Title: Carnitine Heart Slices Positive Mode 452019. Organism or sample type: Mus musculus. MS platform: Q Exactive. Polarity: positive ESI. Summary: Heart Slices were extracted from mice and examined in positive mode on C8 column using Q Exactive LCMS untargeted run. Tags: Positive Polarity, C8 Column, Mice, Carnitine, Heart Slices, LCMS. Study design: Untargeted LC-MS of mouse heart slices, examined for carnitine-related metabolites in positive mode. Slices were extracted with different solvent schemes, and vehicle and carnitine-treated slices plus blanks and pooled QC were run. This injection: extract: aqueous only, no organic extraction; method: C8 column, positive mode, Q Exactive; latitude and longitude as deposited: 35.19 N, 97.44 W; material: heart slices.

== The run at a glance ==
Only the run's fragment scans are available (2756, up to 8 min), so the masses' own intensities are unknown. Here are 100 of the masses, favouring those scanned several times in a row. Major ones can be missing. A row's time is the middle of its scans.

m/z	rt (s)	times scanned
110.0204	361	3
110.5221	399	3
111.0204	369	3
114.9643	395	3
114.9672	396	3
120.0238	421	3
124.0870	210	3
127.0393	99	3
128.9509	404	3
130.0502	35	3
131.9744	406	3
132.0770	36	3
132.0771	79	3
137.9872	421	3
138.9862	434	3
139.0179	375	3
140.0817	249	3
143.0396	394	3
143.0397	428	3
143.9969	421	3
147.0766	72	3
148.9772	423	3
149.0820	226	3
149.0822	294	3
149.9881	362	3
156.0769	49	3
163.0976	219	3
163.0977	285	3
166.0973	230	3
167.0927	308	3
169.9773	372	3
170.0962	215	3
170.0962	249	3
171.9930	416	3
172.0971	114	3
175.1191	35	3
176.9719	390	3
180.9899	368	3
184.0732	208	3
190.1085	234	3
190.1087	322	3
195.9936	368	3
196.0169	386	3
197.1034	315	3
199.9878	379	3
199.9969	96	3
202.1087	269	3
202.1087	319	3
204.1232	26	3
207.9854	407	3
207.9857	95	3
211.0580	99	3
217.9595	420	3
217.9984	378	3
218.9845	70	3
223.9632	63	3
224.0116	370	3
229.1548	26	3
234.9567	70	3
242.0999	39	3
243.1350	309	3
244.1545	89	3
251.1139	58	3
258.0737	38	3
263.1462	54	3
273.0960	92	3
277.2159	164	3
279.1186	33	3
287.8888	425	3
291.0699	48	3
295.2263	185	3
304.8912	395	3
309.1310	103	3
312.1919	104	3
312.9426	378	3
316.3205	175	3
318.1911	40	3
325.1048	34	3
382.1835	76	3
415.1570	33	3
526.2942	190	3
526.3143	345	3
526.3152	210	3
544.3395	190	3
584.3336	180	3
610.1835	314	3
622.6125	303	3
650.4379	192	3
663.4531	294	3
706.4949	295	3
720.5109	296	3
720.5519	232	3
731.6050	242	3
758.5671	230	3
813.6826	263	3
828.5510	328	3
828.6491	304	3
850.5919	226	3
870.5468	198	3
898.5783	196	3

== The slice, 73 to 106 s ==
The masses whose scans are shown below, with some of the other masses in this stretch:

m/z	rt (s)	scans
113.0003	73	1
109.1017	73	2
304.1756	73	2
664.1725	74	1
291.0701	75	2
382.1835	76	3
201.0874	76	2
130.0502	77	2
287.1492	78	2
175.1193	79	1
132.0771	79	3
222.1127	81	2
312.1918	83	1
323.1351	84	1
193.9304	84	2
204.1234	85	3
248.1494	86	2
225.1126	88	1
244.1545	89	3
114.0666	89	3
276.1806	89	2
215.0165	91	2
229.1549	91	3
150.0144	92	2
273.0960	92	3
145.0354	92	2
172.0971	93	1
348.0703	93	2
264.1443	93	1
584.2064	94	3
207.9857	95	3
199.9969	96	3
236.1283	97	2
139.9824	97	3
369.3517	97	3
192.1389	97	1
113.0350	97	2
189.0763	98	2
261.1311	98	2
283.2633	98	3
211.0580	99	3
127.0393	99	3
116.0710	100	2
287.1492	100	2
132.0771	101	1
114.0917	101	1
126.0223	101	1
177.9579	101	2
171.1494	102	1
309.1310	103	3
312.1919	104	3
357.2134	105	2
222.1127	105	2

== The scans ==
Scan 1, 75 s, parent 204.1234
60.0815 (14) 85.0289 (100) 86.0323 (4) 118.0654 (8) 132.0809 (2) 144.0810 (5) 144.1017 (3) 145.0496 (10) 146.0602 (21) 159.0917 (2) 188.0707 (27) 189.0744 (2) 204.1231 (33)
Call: The ion is C9H18NO4+.
Peak assignments:
- m/z 60.0815 C3H10N+ (loss of C6H8O4)
- m/z 85.0289 C4H5O2+ (loss of C5H13NO2)
- m/z 118.0654 C8H8N+
- m/z 145.0496 C6H9O4+ (loss of C3H9N)
- m/z 204.1231 C9H18NO4+ precursor

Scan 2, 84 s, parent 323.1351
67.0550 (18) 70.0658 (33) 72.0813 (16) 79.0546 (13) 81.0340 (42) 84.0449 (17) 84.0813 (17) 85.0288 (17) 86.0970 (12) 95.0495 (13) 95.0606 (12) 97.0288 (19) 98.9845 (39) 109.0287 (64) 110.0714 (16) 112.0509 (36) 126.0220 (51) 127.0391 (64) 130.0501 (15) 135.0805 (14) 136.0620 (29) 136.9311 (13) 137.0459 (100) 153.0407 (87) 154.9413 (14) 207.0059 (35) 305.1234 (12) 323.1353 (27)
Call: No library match. No formula scored well. By mass alone: 130.0501 C5H8NO3+, 110.0714 C5H8N3+, 97.0288 C5H5O2+, 95.0606 C5H7N2+, 86.0970 C5H12N+, 85.0288 C4H5O2+, 84.0813 C5H10N+, 84.0449 C4H6NO+, 81.0340 C5H5O+, 79.0546 C6H7+, 72.0813 C4H10N+, 70.0658 C4H8N+, 67.0550 C5H7+. Commonly read as 110.0714 (histidine immonium), 84.0813 (lysine or pipecolate immonium), 84.0449 (glutamate or glutamine fragment), though other structures fit.

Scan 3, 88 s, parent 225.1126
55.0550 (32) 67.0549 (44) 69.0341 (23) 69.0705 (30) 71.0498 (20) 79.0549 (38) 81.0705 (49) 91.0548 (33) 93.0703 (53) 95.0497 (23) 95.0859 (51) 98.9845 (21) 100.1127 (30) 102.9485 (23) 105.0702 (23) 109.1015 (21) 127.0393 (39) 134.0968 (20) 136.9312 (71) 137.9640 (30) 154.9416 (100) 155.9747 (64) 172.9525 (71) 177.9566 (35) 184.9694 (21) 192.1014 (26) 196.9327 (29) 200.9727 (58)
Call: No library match. No formula scored well. Losses from the precursor: C5H8O4 to 93.0703, C6H10O4 to 79.0549. By mass alone: 134.0968 C9H12N+, 109.1015 C8H13+, 105.0702 C8H9+, 95.0859 C7H11+, 95.0497 C6H7O+, 93.0703 C7H9+, 91.0548 C7H7+, 81.0705 C6H9+, 79.0549 C6H7+, 71.0498 C4H7O+, 69.0705 C5H9+, 69.0341 C4H5O+, 67.0549 C5H7+, 55.0550 C4H7+. Commonly read as 91.0548 (benzyl or tropylium), though other structures fit.

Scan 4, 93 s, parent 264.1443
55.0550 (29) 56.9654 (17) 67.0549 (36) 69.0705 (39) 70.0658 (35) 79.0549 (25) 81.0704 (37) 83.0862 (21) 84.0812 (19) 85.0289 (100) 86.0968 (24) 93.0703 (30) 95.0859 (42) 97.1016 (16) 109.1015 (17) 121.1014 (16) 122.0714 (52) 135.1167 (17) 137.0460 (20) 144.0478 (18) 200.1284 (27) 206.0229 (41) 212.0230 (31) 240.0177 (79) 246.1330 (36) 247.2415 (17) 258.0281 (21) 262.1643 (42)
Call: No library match. No formula scored well. Losses from the precursor: CH2O2 + H2O to 200.1284, C6H12O6 to 84.0812. By mass alone: 122.0714 C6H8N3+, 97.1016 C7H13+, 95.0859 C7H11+, 86.0968 C5H12N+, 85.0289 C4H5O2+, 84.0812 C5H10N+, 83.0862 C6H11+, 81.0704 C6H9+, 79.0549 C6H7+, 70.0658 C4H8N+, 69.0705 C5H9+, 67.0549 C5H7+, 55.0550 C4H7+. Commonly read as 86.0968 (leucine or isoleucine immonium), 84.0812 (lysine or pipecolate immonium), 70.0658 (proline immonium), though other structures fit.

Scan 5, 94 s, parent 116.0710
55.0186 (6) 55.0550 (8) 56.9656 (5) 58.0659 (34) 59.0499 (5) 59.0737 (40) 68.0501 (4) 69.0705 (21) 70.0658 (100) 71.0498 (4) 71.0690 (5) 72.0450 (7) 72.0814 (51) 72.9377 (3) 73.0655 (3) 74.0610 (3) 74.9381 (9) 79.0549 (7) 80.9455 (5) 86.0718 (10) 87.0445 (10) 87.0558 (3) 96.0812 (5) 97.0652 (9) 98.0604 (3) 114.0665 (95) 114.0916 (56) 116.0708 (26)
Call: [M+H]+ of C5H9NO2; best candidate, uncertain: Proline, O=C(O)C1CCCN1.
Peak assignments:
- m/z 55.0186 C3H3O+ (loss of C2H7NO)
- m/z 55.0550 C4H7+ (loss of CH3NO2)
- m/z 58.0659 C3H8N+ (loss of C2H2O2)
- m/z 59.0499 C3H7O+ (loss of C2H3NO)
- m/z 70.0658 C4H8N+ (loss of CH2O2)
- m/z 72.0450 C3H6NO+ (loss of C2H4O)
- m/z 72.0814 C4H10N+ (loss of CO2)
- m/z 87.0445 C4H7O2+ (loss of CH3N)
- m/z 116.0708 C5H10NO2+ precursor
Chance of each structure for C5H9NO2 [M+H]+:
- Proline, O=C(O)C1CCCN1: 0.51
- Allylglycine, C=CCC(N)C(=O)O: 0.07
- something else: 0.42

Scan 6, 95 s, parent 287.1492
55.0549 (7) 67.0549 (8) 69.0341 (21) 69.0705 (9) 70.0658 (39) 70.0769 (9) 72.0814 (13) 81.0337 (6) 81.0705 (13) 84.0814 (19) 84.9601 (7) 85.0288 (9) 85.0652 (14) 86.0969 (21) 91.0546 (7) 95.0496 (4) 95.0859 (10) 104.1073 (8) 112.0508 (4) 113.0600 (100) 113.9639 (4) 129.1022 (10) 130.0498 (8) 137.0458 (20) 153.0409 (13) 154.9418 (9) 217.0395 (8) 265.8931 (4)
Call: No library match. Ranked ion formulas (unconfirmed): C15H19N4O2+, score 0.19. By mass alone: 104.1073 C5H14NO+, 95.0859 C7H11+, 91.0546 C7H7+, 86.0969 C5H12N+, 85.0652 C5H9O+, 85.0288 C4H5O2+, 84.0814 C5H10N+, 81.0705 C6H9+, 72.0814 C4H10N+, 70.0658 C4H8N+, 69.0705 C5H9+, 69.0341 C4H5O+, 67.0549 C5H7+, 55.0549 C4H7+. Commonly read as 86.0969 (leucine or isoleucine immonium), 84.0814 (lysine or pipecolate immonium), 70.0658 (proline immonium), though other structures fit.

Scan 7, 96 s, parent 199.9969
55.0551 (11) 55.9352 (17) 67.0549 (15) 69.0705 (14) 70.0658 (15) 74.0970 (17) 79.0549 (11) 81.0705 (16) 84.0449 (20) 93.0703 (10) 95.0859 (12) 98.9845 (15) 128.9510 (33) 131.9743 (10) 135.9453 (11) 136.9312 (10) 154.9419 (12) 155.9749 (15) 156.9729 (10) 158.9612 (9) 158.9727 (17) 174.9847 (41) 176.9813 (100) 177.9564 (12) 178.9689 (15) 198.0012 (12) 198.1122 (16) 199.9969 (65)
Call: Likely iron adduct ion: FeC2H9N4O2Na+. This scan alone may not settle the call.

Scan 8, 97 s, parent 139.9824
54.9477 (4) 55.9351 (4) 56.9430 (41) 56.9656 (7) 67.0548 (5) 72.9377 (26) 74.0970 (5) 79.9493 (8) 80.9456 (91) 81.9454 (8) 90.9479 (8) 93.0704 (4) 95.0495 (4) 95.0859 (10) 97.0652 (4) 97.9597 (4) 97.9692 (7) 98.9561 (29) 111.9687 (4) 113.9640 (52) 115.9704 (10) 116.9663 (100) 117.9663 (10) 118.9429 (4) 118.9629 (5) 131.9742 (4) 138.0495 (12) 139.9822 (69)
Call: Reads as inorganic or metal-containing ion.

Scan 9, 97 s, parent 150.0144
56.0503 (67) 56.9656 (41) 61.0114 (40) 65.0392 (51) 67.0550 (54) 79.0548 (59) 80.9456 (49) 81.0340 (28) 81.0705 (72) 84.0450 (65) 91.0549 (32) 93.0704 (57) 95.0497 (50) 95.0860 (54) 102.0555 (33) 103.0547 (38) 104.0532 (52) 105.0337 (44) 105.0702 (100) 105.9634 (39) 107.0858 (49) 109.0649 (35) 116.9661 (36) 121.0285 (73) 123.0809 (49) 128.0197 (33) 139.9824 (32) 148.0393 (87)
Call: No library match. No formula scored well.

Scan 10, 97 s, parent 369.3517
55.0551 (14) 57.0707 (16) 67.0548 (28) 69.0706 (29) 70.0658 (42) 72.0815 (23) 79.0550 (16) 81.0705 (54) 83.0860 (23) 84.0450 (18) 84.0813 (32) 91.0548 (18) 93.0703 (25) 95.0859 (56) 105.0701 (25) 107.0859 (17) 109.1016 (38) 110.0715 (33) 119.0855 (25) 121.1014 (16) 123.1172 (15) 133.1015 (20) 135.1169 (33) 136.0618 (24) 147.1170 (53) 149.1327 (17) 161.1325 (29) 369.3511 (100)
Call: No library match. No formula scored well. By mass alone: 161.1325 C12H17+, 149.1327 C11H17+, 147.1170 C11H15+, 135.1169 C10H15+, 133.1015 C10H13+, 123.1172 C9H15+, 121.1014 C9H13+, 119.0855 C9H11+, 110.0715 C5H8N3+, 109.1016 C8H13+, 107.0859 C8H11+, 105.0701 C8H9+, 95.0859 C7H11+, 93.0703 C7H9+, 91.0548 C7H7+, 84.0813 C5H10N+, 84.0450 C4H6NO+, 83.0860 C6H11+, 81.0705 C6H9+, 79.0550 C6H7+, 72.0815 C4H10N+, 70.0658 C4H8N+, 69.0706 C5H9+, 67.0548 C5H7+, 57.0707 C4H9+, 55.0551 C4H7+. Commonly read as 110.0715 (histidine immonium), 91.0548 (benzyl or tropylium), 84.0813 (lysine or pipecolate immonium), though other structures fit.

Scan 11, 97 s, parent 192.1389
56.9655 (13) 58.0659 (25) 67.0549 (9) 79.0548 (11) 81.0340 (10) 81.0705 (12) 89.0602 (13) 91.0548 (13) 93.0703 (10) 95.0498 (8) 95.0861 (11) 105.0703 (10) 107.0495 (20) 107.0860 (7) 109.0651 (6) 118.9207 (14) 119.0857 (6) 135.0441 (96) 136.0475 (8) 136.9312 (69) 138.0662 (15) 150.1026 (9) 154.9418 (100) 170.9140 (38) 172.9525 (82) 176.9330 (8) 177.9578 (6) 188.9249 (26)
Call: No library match. No formula scored well. By mass alone: 150.1026 C8H12N3+, 119.0857 C9H11+, 107.0860 C8H11+, 105.0703 C8H9+, 95.0861 C7H11+, 95.0498 C6H7O+, 93.0703 C7H9+, 91.0548 C7H7+, 81.0705 C6H9+, 81.0340 C5H5O+, 79.0548 C6H7+, 67.0549 C5H7+, 58.0659 C3H8N+.

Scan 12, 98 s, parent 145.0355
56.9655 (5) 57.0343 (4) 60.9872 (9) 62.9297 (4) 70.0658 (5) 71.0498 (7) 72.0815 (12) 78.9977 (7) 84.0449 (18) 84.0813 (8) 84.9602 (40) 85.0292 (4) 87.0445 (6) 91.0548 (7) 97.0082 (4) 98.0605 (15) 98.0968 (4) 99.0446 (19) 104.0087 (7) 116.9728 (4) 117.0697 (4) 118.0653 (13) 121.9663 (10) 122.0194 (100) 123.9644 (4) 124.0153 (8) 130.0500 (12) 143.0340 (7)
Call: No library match. No formula scored well. By mass alone: 87.0445 C4H7O2+.

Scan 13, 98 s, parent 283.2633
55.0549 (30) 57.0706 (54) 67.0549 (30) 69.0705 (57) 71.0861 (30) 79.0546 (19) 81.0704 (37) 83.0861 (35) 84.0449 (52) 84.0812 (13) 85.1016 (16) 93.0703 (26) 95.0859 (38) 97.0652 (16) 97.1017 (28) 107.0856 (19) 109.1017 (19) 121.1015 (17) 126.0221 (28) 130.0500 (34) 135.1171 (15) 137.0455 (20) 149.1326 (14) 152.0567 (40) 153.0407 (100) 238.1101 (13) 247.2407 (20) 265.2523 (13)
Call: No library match. No formula scored well. By mass alone: 109.1017 C8H13+, 97.1017 C7H13+, 95.0859 C7H11+, 85.1016 C6H13+, 83.0861 C6H11+, 81.0704 C6H9+, 79.0546 C6H7+, 71.0861 C5H11+, 69.0705 C5H9+, 67.0549 C5H7+, 57.0706 C4H9+, 55.0549 C4H7+.

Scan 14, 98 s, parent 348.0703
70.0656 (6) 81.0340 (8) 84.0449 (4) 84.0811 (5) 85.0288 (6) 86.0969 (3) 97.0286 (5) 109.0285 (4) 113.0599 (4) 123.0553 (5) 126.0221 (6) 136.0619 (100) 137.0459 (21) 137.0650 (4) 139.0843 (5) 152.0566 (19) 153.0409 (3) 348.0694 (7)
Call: [M+H]+ of C10H14N5O7P; a weak lead is adenosine 5'-monophosphate, Nc1ncnc2c1ncn2C1OC(COP(=O)(O)O)C(O)C1O or something close to it.
Peak assignments:
- m/z 70.0656 C4H8N+
- m/z 81.0340 C5H5O+
- m/z 84.0811 C5H10N+
- m/z 85.0288 C4H5O2+
- m/z 97.0286 C5H5O2+
- m/z 113.0599 C6H9O2+
- m/z 123.0553 C6H7N2O+
- m/z 137.0459 C5H5N4O+
- m/z 348.0694 C10H15N5O7P+ precursor
Chance of each structure for C10H14N5O7P [M+H]+:
- adenosine 5'-monophosphate, Nc1ncnc2c1ncn2C1OC(COP(=O)(O)O)C(O)C1O: 0.09
- 2'-Adenylic acid, Nc1ncnc2c1ncn2C1OC(CO)C(O)C1OP(=O)(O)O: 0.09
- 3'-AMP, Nc1ncnc2c1ncn2C1OC(CO)C(OP(=O)(O)O)C1O: 0.06
- something else: 0.76

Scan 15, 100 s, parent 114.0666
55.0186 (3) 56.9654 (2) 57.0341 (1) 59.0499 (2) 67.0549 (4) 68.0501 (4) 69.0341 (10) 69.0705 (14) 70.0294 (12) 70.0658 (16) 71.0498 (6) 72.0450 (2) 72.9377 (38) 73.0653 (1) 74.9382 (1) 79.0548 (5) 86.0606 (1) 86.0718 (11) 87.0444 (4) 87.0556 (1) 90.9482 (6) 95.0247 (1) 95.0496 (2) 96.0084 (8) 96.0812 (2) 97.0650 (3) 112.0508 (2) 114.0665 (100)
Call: Ion formula probably C4H8N3O+. This scan alone may not settle the call.

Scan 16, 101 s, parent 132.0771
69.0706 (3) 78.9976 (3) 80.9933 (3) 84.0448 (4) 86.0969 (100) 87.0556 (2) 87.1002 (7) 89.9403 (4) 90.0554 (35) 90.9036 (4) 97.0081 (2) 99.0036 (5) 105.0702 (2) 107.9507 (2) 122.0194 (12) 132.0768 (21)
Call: The ion is C4H10N3O2+. Much of the strong signal is not assigned to this ion.

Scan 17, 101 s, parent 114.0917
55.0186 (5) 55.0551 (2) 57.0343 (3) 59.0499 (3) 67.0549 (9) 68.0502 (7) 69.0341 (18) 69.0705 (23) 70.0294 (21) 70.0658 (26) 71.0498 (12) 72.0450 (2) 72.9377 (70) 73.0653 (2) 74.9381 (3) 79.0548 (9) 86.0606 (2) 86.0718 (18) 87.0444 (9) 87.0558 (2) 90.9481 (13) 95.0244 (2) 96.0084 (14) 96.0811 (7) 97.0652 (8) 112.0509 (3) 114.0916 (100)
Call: Ion C6H12NO+, likely [M+H]+ of C6H11NO; structure open.
Peak assignments:
- m/z 55.0186 C3H3O+ (loss of C3H9N)
- m/z 57.0343 C3H5O+ (loss of C3H7N)
- m/z 59.0499 C3H7O+ (loss of C3H5N)
- m/z 67.0549 C5H7+ (loss of CH5NO)
- m/z 68.0502 C4H6N+ (loss of C2H6O)
- m/z 69.0341 C4H5O+ (loss of C2H7N)
- m/z 69.0705 C5H9+ (loss of CH3NO)
- m/z 70.0294 C3H4NO+ (loss of C3H8)
- m/z 70.0658 C4H8N+ (loss of C2H4O)
- m/z 71.0498 C4H7O+ (loss of C2H5N)
- m/z 79.0548 C6H7+ (loss of H2O + NH3)
- m/z 96.0811 C6H10N+ (loss of H2O)
- m/z 97.0652 C6H9O+ (loss of NH3)
- m/z 114.0916 C6H12NO+ precursor
Chance of each structure:
- Caprolactam, OC1=NCCCCC1 as [M+H]+: 0.27
- Aminocaproic acid, NCCCCCC(=O)O as [M+H-H2O]+: 0.04
- something else: 0.69

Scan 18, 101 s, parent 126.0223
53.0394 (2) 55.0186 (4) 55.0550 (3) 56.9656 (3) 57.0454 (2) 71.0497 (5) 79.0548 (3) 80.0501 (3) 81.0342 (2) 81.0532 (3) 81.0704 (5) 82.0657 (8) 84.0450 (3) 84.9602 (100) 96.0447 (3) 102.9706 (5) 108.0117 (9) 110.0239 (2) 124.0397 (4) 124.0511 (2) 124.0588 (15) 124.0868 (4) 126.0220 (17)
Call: The ion is C2H8NO3S+. Much of the strong signal is not assigned to this ion.

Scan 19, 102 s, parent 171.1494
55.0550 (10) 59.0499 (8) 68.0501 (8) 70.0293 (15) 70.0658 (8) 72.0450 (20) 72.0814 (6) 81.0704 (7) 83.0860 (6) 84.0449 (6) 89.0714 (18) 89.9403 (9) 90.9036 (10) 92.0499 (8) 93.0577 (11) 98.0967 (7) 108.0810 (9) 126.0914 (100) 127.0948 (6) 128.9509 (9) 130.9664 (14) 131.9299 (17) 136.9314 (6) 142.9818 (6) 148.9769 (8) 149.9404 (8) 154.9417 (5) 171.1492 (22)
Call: Ion C9H19N2O+, likely [M+H]+ of C9H18N2O; structure open. This scan alone may not settle the call.
Peak assignments:
- m/z 55.0550 C4H7+ (loss of C5H12N2O)
- m/z 59.0499 C3H7O+ (loss of C6H12N2)
- m/z 68.0501 C4H6N+ (loss of C5H13NO)
- m/z 70.0293 C3H4NO+ (loss of C6H15N)
- m/z 70.0658 C4H8N+ (loss of C5H11NO)
- m/z 72.0450 C3H6NO+ (loss of C6H13N)
- m/z 72.0814 C4H10N+ (loss of C5H9NO)
- m/z 81.0704 C6H9+ (loss of C3H10N2O)
- m/z 83.0860 C6H11+ (loss of C3H8N2O)
- m/z 84.0449 C4H6NO+ (loss of C5H13N)
- m/z 89.0714 C3H9N2O+ (loss of C6H10)
- m/z 92.0499 C6H6N+
- m/z 93.0577 C6H7N+•
- m/z 98.0967 C6H12N+ (loss of C3H7NO)
- m/z 108.0810 C7H10N+
- m/z 126.0914 C7H12NO+ (loss of C2H7N)
- m/z 171.1492 C9H19N2O+ precursor

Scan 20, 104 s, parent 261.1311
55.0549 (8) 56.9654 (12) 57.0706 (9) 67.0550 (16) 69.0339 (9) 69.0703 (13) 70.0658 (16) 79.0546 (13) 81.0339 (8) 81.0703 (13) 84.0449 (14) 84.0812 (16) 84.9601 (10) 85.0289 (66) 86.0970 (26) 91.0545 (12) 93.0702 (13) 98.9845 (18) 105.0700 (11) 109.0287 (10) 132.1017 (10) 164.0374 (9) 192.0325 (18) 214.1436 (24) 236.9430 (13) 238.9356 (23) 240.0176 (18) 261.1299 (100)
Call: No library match. No formula scored well. By mass alone: 105.0700 C8H9+, 93.0702 C7H9+, 91.0545 C7H7+, 86.0970 C5H12N+, 84.0812 C5H10N+, 84.0449 C4H6NO+, 81.0703 C6H9+, 81.0339 C5H5O+, 79.0546 C6H7+, 70.0658 C4H8N+, 69.0703 C5H9+, 69.0339 C4H5O+, 67.0550 C5H7+, 57.0706 C4H9+, 55.0549 C4H7+. Commonly read as 91.0545 (benzyl or tropylium), 86.0970 (leucine or isoleucine immonium), 84.0812 (lysine or pipecolate immonium), though other structures fit.

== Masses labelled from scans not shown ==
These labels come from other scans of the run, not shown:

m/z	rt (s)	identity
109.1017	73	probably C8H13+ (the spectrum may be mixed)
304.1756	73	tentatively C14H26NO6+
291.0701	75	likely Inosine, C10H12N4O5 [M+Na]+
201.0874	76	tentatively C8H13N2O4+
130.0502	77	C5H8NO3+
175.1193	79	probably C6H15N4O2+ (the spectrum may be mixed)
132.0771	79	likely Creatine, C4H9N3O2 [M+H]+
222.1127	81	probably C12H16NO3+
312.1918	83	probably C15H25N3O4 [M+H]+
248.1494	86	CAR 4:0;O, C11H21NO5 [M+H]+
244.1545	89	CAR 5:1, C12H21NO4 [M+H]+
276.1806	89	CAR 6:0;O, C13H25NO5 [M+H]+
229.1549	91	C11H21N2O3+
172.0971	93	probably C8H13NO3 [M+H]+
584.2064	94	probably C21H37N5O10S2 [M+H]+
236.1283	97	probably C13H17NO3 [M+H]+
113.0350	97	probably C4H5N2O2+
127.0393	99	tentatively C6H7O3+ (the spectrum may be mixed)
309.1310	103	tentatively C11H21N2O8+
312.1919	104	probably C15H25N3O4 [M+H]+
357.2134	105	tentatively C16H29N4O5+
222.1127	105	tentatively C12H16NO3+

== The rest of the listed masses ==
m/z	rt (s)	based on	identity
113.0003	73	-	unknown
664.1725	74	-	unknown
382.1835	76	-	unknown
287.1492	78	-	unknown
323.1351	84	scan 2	unknown
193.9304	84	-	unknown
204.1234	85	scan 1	C9H18NO4+
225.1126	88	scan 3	unknown
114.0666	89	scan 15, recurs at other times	tentatively C4H8N3O+ (perhaps background, or a peak's tail)
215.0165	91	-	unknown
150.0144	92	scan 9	unknown
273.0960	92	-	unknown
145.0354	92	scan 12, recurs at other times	unknown (perhaps background, or a peak's tail)
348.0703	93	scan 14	tentatively adenosine 5'-monophosphate or an isomer, C10H14N5O7P [M+H]+
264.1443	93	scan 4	unknown
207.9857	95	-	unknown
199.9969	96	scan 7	probably an iron adduct ion
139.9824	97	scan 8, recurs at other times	probably an inorganic or metal-containing ion (perhaps background, or a peak's tail)
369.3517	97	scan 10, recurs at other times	unknown (perhaps background, or a peak's tail)
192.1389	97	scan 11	unknown
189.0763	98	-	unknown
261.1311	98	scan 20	unknown
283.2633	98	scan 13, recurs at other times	unknown (perhaps background, or a peak's tail)
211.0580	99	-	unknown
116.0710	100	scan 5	tentatively Proline, C5H9NO2 [M+H]+
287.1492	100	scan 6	unknown
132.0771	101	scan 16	probably C4H10N3O2+ (the spectrum may be mixed)
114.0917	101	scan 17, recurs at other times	probably C6H11NO [M+H]+ (perhaps background, or a peak's tail)
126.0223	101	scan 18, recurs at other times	probably C2H8NO3S+ (the spectrum may be mixed) (perhaps background, or a peak's tail)
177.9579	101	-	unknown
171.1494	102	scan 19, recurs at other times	probably C9H18N2O [M+H]+ (perhaps background, or a peak's tail)